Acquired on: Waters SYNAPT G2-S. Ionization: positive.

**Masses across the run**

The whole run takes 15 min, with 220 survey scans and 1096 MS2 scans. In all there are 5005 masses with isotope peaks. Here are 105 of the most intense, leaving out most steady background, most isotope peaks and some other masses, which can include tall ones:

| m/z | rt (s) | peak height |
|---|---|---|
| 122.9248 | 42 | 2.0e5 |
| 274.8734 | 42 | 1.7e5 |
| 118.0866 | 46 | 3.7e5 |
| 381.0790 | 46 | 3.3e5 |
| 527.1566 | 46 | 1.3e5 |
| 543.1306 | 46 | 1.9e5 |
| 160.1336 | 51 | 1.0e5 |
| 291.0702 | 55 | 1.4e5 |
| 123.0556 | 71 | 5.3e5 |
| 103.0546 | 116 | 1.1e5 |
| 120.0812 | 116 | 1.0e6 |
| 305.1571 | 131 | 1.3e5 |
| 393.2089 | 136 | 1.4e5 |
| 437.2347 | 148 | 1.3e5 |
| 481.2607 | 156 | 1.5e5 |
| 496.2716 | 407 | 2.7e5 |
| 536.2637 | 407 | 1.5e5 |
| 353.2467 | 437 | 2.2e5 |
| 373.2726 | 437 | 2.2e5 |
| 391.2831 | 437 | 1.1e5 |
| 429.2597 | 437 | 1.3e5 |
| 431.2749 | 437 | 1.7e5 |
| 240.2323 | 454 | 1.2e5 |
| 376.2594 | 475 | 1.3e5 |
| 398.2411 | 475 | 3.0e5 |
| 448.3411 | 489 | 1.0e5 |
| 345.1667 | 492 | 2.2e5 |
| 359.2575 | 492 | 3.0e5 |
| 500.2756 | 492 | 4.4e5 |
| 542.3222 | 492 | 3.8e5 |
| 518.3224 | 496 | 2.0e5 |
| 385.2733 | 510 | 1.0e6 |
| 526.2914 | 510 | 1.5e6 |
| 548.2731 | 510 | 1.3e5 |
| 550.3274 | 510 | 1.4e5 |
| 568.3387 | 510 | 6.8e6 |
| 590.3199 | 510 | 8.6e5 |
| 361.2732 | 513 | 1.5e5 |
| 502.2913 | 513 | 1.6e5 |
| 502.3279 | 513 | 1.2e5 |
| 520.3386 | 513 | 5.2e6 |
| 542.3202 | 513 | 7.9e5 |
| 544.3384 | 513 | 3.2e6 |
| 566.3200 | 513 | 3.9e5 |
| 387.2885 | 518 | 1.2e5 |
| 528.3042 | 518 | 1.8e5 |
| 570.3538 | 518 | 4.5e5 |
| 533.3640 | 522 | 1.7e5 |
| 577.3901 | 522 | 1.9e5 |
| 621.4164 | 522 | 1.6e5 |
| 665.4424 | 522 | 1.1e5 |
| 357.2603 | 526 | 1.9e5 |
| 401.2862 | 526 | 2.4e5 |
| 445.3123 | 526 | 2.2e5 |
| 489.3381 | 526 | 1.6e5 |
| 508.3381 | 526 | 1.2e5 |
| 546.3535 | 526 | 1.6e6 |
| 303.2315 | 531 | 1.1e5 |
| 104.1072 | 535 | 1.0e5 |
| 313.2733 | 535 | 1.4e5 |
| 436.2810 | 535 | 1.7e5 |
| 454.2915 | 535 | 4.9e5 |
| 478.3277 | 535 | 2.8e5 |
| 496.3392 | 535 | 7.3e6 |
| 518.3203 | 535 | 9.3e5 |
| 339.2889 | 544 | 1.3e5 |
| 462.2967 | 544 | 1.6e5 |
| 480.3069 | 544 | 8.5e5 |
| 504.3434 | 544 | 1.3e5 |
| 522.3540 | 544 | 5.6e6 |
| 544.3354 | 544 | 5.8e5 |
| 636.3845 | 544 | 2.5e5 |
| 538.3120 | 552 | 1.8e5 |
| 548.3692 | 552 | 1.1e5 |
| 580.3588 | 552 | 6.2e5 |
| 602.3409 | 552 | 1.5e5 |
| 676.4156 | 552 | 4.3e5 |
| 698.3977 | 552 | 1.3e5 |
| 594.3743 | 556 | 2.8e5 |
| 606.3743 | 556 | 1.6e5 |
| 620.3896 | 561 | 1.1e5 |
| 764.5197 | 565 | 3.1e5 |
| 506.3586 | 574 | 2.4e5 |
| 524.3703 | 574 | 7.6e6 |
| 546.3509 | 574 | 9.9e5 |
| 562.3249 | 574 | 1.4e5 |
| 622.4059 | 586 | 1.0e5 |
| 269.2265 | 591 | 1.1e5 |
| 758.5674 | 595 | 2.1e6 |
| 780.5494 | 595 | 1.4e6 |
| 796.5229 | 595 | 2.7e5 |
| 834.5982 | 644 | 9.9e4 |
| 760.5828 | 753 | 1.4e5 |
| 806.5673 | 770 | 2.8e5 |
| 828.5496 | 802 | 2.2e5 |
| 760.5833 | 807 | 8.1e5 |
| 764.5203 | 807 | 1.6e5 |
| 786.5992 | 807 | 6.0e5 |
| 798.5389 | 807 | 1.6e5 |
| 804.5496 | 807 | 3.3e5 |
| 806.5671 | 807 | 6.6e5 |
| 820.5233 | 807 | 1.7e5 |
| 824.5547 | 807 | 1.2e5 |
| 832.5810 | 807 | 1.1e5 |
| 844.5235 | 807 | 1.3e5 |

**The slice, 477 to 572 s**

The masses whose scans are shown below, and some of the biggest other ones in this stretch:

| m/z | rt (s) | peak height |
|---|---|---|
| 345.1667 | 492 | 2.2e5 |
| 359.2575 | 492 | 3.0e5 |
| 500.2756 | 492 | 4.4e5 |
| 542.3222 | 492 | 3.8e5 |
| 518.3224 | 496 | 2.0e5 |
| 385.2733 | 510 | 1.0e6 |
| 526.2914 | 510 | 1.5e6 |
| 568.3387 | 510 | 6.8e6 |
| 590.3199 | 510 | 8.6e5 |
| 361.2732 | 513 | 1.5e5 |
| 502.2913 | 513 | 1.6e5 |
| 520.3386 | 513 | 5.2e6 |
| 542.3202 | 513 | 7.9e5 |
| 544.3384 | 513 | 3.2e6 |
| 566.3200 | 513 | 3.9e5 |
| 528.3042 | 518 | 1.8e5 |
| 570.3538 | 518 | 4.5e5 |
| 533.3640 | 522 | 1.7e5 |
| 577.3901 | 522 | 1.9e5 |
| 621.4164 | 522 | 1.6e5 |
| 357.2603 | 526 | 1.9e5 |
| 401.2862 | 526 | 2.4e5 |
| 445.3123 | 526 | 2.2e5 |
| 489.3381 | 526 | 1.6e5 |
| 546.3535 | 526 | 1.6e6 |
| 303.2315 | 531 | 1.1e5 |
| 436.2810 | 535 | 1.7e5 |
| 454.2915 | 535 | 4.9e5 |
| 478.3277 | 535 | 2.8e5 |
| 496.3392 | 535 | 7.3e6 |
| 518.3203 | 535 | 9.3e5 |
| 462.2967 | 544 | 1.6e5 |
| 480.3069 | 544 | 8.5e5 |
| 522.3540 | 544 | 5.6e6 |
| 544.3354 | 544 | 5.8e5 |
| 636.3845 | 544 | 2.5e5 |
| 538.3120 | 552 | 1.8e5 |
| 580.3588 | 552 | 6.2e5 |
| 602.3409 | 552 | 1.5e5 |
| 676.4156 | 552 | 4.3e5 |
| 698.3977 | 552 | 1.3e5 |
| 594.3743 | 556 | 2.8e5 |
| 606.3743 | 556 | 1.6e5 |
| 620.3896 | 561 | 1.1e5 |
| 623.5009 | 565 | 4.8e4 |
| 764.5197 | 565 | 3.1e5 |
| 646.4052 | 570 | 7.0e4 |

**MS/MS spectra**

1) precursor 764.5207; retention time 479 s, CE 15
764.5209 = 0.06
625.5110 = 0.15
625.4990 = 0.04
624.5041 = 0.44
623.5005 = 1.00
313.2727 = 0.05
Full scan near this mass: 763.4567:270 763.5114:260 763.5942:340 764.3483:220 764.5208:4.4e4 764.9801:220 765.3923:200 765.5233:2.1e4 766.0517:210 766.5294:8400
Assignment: Level 3: PE 38:6 | C43H74NO8P | [M+H]+.
Annotated peaks: 313.2727 = C19H37O3+; 764.5209 = C43H75NO8P+ (precursor)

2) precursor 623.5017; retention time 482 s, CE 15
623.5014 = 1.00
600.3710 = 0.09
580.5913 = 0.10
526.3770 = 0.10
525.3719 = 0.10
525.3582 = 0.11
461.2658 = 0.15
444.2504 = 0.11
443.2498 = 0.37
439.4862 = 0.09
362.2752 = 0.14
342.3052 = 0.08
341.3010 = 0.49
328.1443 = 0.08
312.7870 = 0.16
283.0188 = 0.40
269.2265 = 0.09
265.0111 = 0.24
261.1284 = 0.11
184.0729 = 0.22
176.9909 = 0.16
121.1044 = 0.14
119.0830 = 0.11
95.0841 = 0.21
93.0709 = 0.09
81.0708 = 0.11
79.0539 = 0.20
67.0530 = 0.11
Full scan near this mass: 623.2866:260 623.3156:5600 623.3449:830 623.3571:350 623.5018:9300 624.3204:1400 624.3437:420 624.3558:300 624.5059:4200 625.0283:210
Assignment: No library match. No confident formula. The spectrum may be mixed.

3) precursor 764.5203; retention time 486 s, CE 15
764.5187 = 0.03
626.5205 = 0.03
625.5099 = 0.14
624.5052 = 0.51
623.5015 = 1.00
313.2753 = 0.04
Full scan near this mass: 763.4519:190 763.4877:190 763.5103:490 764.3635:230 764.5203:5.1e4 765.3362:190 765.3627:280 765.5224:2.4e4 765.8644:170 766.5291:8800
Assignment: PE 38:6, C43H74NO8P, [M+H]+; phosphatidylethanolamine by its class-specific fragments.

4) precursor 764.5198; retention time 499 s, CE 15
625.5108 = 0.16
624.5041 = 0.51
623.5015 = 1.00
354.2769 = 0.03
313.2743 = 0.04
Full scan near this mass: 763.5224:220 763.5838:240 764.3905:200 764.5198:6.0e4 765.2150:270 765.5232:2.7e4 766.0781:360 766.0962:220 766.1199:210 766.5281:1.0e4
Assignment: PE 38:6, C43H74NO8P, [M+H]+; phosphatidylethanolamine by its class-specific fragments.

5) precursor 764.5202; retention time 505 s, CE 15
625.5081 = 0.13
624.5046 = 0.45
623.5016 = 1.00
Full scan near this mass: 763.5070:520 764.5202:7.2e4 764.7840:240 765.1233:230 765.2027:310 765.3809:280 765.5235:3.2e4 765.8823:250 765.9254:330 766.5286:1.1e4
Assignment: Level 3: PE 38:6 | C43H74NO8P | [M+H]+.

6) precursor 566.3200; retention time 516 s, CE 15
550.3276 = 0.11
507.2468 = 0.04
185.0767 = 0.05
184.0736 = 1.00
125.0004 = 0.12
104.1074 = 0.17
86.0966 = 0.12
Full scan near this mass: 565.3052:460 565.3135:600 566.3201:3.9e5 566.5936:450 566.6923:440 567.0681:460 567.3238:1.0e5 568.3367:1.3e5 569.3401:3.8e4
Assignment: The ion is C28H50NNaO7P+. Class: Glycerophospholipids. Another ion of the same compound would help confirm this.
Annotated peaks: 86.0966 = C5H12N+; 104.1074 = C5H14NO+; 507.2468 = C25H41NaO7P+ (loss of C3H9N)

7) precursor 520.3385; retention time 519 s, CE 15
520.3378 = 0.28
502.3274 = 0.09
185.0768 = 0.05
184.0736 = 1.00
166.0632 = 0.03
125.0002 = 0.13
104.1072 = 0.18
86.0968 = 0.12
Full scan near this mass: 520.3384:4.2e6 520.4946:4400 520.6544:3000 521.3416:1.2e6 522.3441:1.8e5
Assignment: [M+H]+ of LPC 18:2, C26H50NO7P (rule-based lipid annotation).
Annotated peaks: 86.0968 = C5H12N+; 104.1072 = C5H14NO+; 125.0002 = C2H6O4P+; 184.0736 = C5H15NO4P+; 502.3274 = C26H49NO6P+ (loss of H2O); 520.3378 = C26H51NO7P+ (precursor)

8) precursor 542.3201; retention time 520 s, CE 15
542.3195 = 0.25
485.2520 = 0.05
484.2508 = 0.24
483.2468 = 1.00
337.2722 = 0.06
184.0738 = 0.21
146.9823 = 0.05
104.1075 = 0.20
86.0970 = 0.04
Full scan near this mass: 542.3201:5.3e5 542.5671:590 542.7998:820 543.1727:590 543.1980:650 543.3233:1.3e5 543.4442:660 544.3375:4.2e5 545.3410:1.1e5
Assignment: Comes out with scan 7, and the two masses fit one molecule, C26H50NO7P, as [M+H]+ there and [M+Na]+ here. That would make the ion C26H50NNaO7P+.
Annotated peaks: 104.1075 = C5H14NO+; 146.9823 = C2H5NaO4P+; 337.2722 = C19H38NaO3+; 483.2468 = C23H41NaO7P+ (loss of C3H9N); 542.3195 = C26H50NNaO7P+ (precursor)

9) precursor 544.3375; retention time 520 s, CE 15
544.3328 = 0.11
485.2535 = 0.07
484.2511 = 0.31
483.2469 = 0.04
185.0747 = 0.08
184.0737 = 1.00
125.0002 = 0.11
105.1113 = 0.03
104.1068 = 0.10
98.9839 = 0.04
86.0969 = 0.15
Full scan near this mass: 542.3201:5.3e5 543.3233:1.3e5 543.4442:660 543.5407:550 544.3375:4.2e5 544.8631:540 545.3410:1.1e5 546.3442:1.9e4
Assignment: Likely the lipid LPC 20:4 (C28H50NO7P, [M+H]+).
Annotated peaks: 86.0969 = C5H12N+; 104.1068 = C5H14NO+; 125.0002 = C2H6O4P+; 184.0737 = C5H15NO4P+

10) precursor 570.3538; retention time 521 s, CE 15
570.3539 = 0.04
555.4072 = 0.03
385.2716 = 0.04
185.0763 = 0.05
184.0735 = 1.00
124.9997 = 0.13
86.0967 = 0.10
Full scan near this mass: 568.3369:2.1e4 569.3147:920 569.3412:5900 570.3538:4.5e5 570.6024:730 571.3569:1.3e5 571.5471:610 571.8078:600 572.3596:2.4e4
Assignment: The ion is C30H53NO7P+.
Annotated peaks: 86.0967 = C5H12N+; 124.9997 = C2H6O4P+; 184.0735 = C5H15NO4P+; 385.2716 = C18H42O6P+ (loss of C12H11NO); 570.3539 = C30H53NO7P+ (precursor)

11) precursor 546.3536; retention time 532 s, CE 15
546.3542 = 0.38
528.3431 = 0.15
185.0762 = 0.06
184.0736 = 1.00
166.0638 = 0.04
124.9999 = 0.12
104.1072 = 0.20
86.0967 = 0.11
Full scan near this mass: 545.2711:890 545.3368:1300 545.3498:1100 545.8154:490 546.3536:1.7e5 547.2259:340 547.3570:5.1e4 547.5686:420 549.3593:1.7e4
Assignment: Fragments are those of a lysophosphatidylcholine. Mass fits LPC 20:3, C28H52NO7P, as [M+H]+. Double-bond position and branching are not determined.
Annotated peaks: 86.0967 = C5H12N+; 104.1072 = C5H14NO+; 124.9999 = C2H6O4P+; 166.0638 = C5H13NO3P+; 184.0736 = C5H15NO4P+; 528.3431 = C28H51NO6P+ (loss of H2O); 546.3542 = C28H53NO7P+ (precursor)

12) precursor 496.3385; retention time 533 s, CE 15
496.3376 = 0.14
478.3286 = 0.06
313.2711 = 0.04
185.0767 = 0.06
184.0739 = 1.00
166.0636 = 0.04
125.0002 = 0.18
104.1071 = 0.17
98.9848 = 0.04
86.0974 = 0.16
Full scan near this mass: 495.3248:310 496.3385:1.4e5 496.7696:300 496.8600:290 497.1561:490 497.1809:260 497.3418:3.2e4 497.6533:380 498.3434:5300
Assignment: [M+H]+ of LPC 16:0, C24H50NO7P (rule-based lipid annotation).
Annotated peaks: 86.0974 = C5H12N+; 98.9848 = H4O4P+; 104.1071 = C5H14NO+; 125.0002 = C2H6O4P+; 184.0739 = C5H15NO4P+; 478.3286 = C24H49NO6P+ (loss of H2O); 496.3376 = C24H51NO7P+ (precursor)

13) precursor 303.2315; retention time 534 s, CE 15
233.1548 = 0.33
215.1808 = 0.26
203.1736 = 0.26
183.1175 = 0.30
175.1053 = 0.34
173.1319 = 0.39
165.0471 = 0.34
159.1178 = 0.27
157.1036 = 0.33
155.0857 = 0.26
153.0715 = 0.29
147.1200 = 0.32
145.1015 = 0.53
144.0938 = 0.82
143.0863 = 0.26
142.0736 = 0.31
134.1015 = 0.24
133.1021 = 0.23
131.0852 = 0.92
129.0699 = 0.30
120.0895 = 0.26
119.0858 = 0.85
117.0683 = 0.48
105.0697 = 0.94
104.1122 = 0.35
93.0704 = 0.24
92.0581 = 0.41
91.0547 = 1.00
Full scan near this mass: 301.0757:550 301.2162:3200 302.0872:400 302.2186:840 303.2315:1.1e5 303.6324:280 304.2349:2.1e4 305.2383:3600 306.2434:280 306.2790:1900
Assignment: The ion is C20H31O2+.
Annotated peaks: 91.0547 = C7H7+; 93.0704 = C7H9+; 105.0697 = C8H9+ (loss of C12H22O2); 119.0858 = C9H11+ (loss of C11H20O2); 129.0699 = C10H9+ (loss of C10H22O2); 131.0852 = C10H11+ (loss of C10H20O2); 133.1021 = C10H13+ (loss of C10H18O2); 143.0863 = C11H11+ (loss of C9H20O2); 144.0938 = C11H12+•; 145.1015 = C11H13+ (loss of C9H18O2); 155.0857 = C12H11+; 159.1178 = C12H15+ (loss of C8H16O2); 173.1319 = C13H17+ (loss of C7H14O2); 215.1808 = C16H23+ (loss of C4H8O2); 233.1548 = C15H21O2+ (loss of C5H10)

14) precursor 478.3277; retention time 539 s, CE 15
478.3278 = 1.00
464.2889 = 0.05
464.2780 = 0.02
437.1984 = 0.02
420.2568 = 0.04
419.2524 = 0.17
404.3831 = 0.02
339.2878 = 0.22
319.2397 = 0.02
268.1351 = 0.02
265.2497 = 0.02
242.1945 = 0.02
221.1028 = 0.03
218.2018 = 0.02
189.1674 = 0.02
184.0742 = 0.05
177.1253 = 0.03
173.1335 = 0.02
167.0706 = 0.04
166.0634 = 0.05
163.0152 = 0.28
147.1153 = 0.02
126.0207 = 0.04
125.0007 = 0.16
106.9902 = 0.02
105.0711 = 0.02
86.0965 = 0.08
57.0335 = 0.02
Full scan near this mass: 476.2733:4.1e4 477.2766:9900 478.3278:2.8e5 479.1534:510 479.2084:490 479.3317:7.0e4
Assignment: Appears at about the same time as scan 12, and together they fit one molecule, C24H50NO7P, as [M+H]+ there and [M+H-H2O]+ here. So this ion is probably C24H49NO6P+.
Annotated peaks: 57.0335 = C3H5O+; 86.0965 = C5H12N+; 105.0711 = C8H9+; 106.9902 = C2H4O3P+; 125.0007 = C2H6O4P+; 163.0152 = C5H8O4P+; 166.0634 = C5H13NO3P+; 167.0706 = C9H11O3+; 173.1335 = C13H17+; 184.0742 = C5H15NO4P+; 319.2397 = C17H36O3P+ (loss of C7H13NO3); 478.3278 = C24H49NO6P+ (precursor)

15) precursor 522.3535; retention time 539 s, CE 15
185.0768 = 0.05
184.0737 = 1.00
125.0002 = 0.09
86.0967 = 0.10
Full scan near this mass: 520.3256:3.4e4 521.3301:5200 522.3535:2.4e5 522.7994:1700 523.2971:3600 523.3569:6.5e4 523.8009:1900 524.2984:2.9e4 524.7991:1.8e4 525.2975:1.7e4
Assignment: The ion is C26H53NO7P+.
Annotated peaks: 86.0967 = C5H12N+; 125.0002 = C2H6O4P+; 184.0737 = C5H15NO4P+

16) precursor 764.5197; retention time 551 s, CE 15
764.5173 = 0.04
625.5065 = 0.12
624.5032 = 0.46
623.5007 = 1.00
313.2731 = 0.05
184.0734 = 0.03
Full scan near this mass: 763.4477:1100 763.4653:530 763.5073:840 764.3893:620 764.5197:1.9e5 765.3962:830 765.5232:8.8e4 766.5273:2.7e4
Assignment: [M+H]+ of PE 38:6, C43H74NO8P (rule-based lipid annotation).
Annotated peaks: 313.2731 = C19H37O3+; 764.5173 = C43H75NO8P+ (precursor)

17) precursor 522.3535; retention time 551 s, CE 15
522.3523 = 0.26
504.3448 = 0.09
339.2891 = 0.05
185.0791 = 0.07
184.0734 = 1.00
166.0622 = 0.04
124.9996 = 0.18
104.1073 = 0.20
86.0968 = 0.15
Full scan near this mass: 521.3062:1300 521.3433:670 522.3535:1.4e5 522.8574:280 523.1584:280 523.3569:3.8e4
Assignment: [M+H]+ of LPC 18:1, C26H52NO7P (rule-based lipid annotation).
Annotated peaks: 86.0968 = C5H12N+; 104.1073 = C5H14NO+; 124.9996 = C2H6O4P+; 184.0734 = C5H15NO4P+; 339.2891 = C21H39O3+ (loss of C5H14NO4P); 504.3448 = C26H51NO6P+ (loss of H2O); 522.3523 = C26H53NO7P+ (precursor)

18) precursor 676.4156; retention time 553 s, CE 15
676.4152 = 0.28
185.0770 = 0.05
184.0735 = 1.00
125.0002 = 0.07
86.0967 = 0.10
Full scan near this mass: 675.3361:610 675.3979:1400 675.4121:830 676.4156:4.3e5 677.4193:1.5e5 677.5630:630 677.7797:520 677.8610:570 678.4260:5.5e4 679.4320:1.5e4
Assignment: Likely the lipid PC 26:3;O2 (C34H62NO10P, [M+H]+).
Annotated peaks: 86.0967 = C5H12N+; 125.0002 = C2H6O4P+; 184.0735 = C5H15NO4P+; 676.4152 = C34H63NO10P+ (precursor)

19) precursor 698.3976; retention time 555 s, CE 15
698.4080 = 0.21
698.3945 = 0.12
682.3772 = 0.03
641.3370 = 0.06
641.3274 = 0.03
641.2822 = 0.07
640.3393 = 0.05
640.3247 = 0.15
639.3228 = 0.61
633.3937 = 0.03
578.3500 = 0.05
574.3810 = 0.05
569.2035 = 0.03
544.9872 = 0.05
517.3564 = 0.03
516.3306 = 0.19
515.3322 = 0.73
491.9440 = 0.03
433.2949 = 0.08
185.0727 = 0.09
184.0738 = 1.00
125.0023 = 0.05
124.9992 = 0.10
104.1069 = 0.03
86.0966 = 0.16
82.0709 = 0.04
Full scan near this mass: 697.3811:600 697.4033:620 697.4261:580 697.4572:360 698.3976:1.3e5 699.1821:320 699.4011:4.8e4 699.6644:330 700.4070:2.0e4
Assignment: Appears at about the same time as scan 18, and together they fit one molecule, C34H62NO10P, as [M+H]+ there and [M+Na]+ here. So this ion is probably C34H62NNaO10P+.
Annotated peaks: 86.0966 = C5H12N+; 515.3322 = C31H48O4P+; 698.3945 = C34H62NNaO10P+ (precursor); 698.4080 = C34H62NNaO10P+ (precursor)

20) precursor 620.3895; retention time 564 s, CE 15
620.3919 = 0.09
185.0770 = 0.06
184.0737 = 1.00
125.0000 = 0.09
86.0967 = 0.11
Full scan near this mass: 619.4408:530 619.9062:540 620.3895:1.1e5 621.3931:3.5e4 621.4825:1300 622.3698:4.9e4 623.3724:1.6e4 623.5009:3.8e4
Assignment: The ion is C31H59NO9P+. Class: Glycerophospholipids.
Annotated peaks: 86.0967 = C5H12N+; 125.0000 = C2H6O4P+; 184.0737 = C5H15NO4P+; 620.3919 = C31H59NO9P+ (precursor)

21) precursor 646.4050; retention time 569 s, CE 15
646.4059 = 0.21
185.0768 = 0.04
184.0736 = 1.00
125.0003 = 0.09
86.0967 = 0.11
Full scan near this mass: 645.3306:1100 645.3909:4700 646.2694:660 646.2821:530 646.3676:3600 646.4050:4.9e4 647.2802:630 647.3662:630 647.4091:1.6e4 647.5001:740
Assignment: Ion formula probably C33H61NO9P+.
Annotated peaks: 86.0967 = C5H12N+; 125.0003 = C2H6O4P+; 184.0736 = C5H15NO4P+; 646.4059 = C33H61NO9P+ (precursor)

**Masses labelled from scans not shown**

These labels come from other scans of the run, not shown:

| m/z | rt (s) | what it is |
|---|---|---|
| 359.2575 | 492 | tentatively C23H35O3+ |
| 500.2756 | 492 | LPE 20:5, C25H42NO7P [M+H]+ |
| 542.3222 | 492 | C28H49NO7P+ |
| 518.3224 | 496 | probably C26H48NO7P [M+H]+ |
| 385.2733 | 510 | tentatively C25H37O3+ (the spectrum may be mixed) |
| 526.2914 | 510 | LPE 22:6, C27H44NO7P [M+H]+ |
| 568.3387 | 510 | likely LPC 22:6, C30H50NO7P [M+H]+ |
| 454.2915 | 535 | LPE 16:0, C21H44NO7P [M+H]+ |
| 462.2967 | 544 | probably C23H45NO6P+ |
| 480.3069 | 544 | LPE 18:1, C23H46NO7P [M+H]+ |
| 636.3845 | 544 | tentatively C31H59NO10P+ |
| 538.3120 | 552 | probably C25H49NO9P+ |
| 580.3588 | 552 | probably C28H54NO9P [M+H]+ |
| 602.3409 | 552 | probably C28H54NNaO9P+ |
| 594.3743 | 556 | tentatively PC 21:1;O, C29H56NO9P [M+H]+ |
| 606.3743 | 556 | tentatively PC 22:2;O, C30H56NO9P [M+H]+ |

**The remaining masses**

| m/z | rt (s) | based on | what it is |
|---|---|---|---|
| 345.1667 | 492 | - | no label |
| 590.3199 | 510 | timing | probably [M+Na]+ of the molecule that gives 568.3387 (likely LPC 22:6) |
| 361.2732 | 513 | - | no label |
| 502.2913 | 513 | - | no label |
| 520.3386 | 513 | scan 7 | LPC 18:2, C26H50NO7P [M+H]+ |
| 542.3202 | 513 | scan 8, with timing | probably [M+Na]+ of the molecule that gives 520.3386 (LPC 18:2) |
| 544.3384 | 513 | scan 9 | likely LPC 20:4, C28H50NO7P [M+H]+ |
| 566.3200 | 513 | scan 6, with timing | probably [M+Na]+ of the molecule that gives 544.3384 (likely LPC 20:4) |
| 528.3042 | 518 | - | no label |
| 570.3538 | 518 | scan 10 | C30H53NO7P+ |
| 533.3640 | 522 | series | probably a PEG-type polymer or detergent, one of a series 44.026 Da apart in neutral mass |
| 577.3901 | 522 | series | probably a PEG-type polymer or detergent, one of a series 44.026 Da apart in neutral mass |
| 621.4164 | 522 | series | probably a PEG-type polymer or detergent, one of a series 44.026 Da apart in neutral mass |
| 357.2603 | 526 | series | probably a PEG-type polymer or detergent, one of a series 44.026 Da apart in neutral mass |
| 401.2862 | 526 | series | probably a PEG-type polymer or detergent, one of a series 44.026 Da apart in neutral mass |
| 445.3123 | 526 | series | probably a PEG-type polymer or detergent, one of a series 44.026 Da apart in neutral mass |
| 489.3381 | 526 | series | probably a PEG-type polymer or detergent, one of a series 44.026 Da apart in neutral mass |
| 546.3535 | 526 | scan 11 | LPC 20:3, C28H52NO7P [M+H]+, though it lies in a PEG-type series |
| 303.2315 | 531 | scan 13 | C20H31O2+ |
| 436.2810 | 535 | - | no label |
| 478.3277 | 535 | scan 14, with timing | probably [M+H-H2O]+ of the molecule that gives 496.3392 (LPC 16:0) |
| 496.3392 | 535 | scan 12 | LPC 16:0, C24H50NO7P [M+H]+ |
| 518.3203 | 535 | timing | probably [M+Na]+ of the molecule that gives 496.3392 (LPC 16:0) |
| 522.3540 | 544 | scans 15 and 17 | LPC 18:1, C26H52NO7P [M+H]+ |
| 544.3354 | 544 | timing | probably [M+Na]+ of the molecule that gives 522.3540 (LPC 18:1) |
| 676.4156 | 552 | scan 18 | likely PC 26:3;O2, C34H62NO10P [M+H]+ |
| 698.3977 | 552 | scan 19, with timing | probably [M+Na]+ of the molecule that gives 676.4156 (likely PC 26:3;O2) |
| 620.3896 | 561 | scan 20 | C31H59NO9P+ |
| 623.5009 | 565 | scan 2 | no label |
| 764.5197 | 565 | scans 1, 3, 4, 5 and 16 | PE 38:6, C43H74NO8P [M+H]+ |
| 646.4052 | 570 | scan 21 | tentatively C33H61NO9P+ |

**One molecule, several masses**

- At 510 s, 2 masses probably come from one molecule, likely LPC 22:6 (C30H50NO7P): 568.3387 [M+H]+ and 590.3199 [M+Na]+.
- At 513 s, 2 masses probably come from one molecule, LPC 18:2 (C26H50NO7P): 520.3386 [M+H]+ and 542.3202 [M+Na]+.
- At 513 s, 2 masses probably come from one molecule, likely LPC 20:4 (C28H50NO7P): 544.3384 [M+H]+ and 566.3200 [M+Na]+.
- At 535 s, 3 masses probably come from one molecule, LPC 16:0 (C24H50NO7P): 496.3392 [M+H]+, 518.3203 [M+Na]+ and 478.3277 [M+H-H2O]+.
- At 544 s, 2 masses probably come from one molecule, LPC 18:1 (C26H52NO7P): 522.3540 [M+H]+ and 544.3354 [M+Na]+.
- At 552 s, 2 masses probably come from one molecule, likely PC 26:3;O2 (C34H62NO10P): 676.4156 [M+H]+ and 698.3977 [M+Na]+.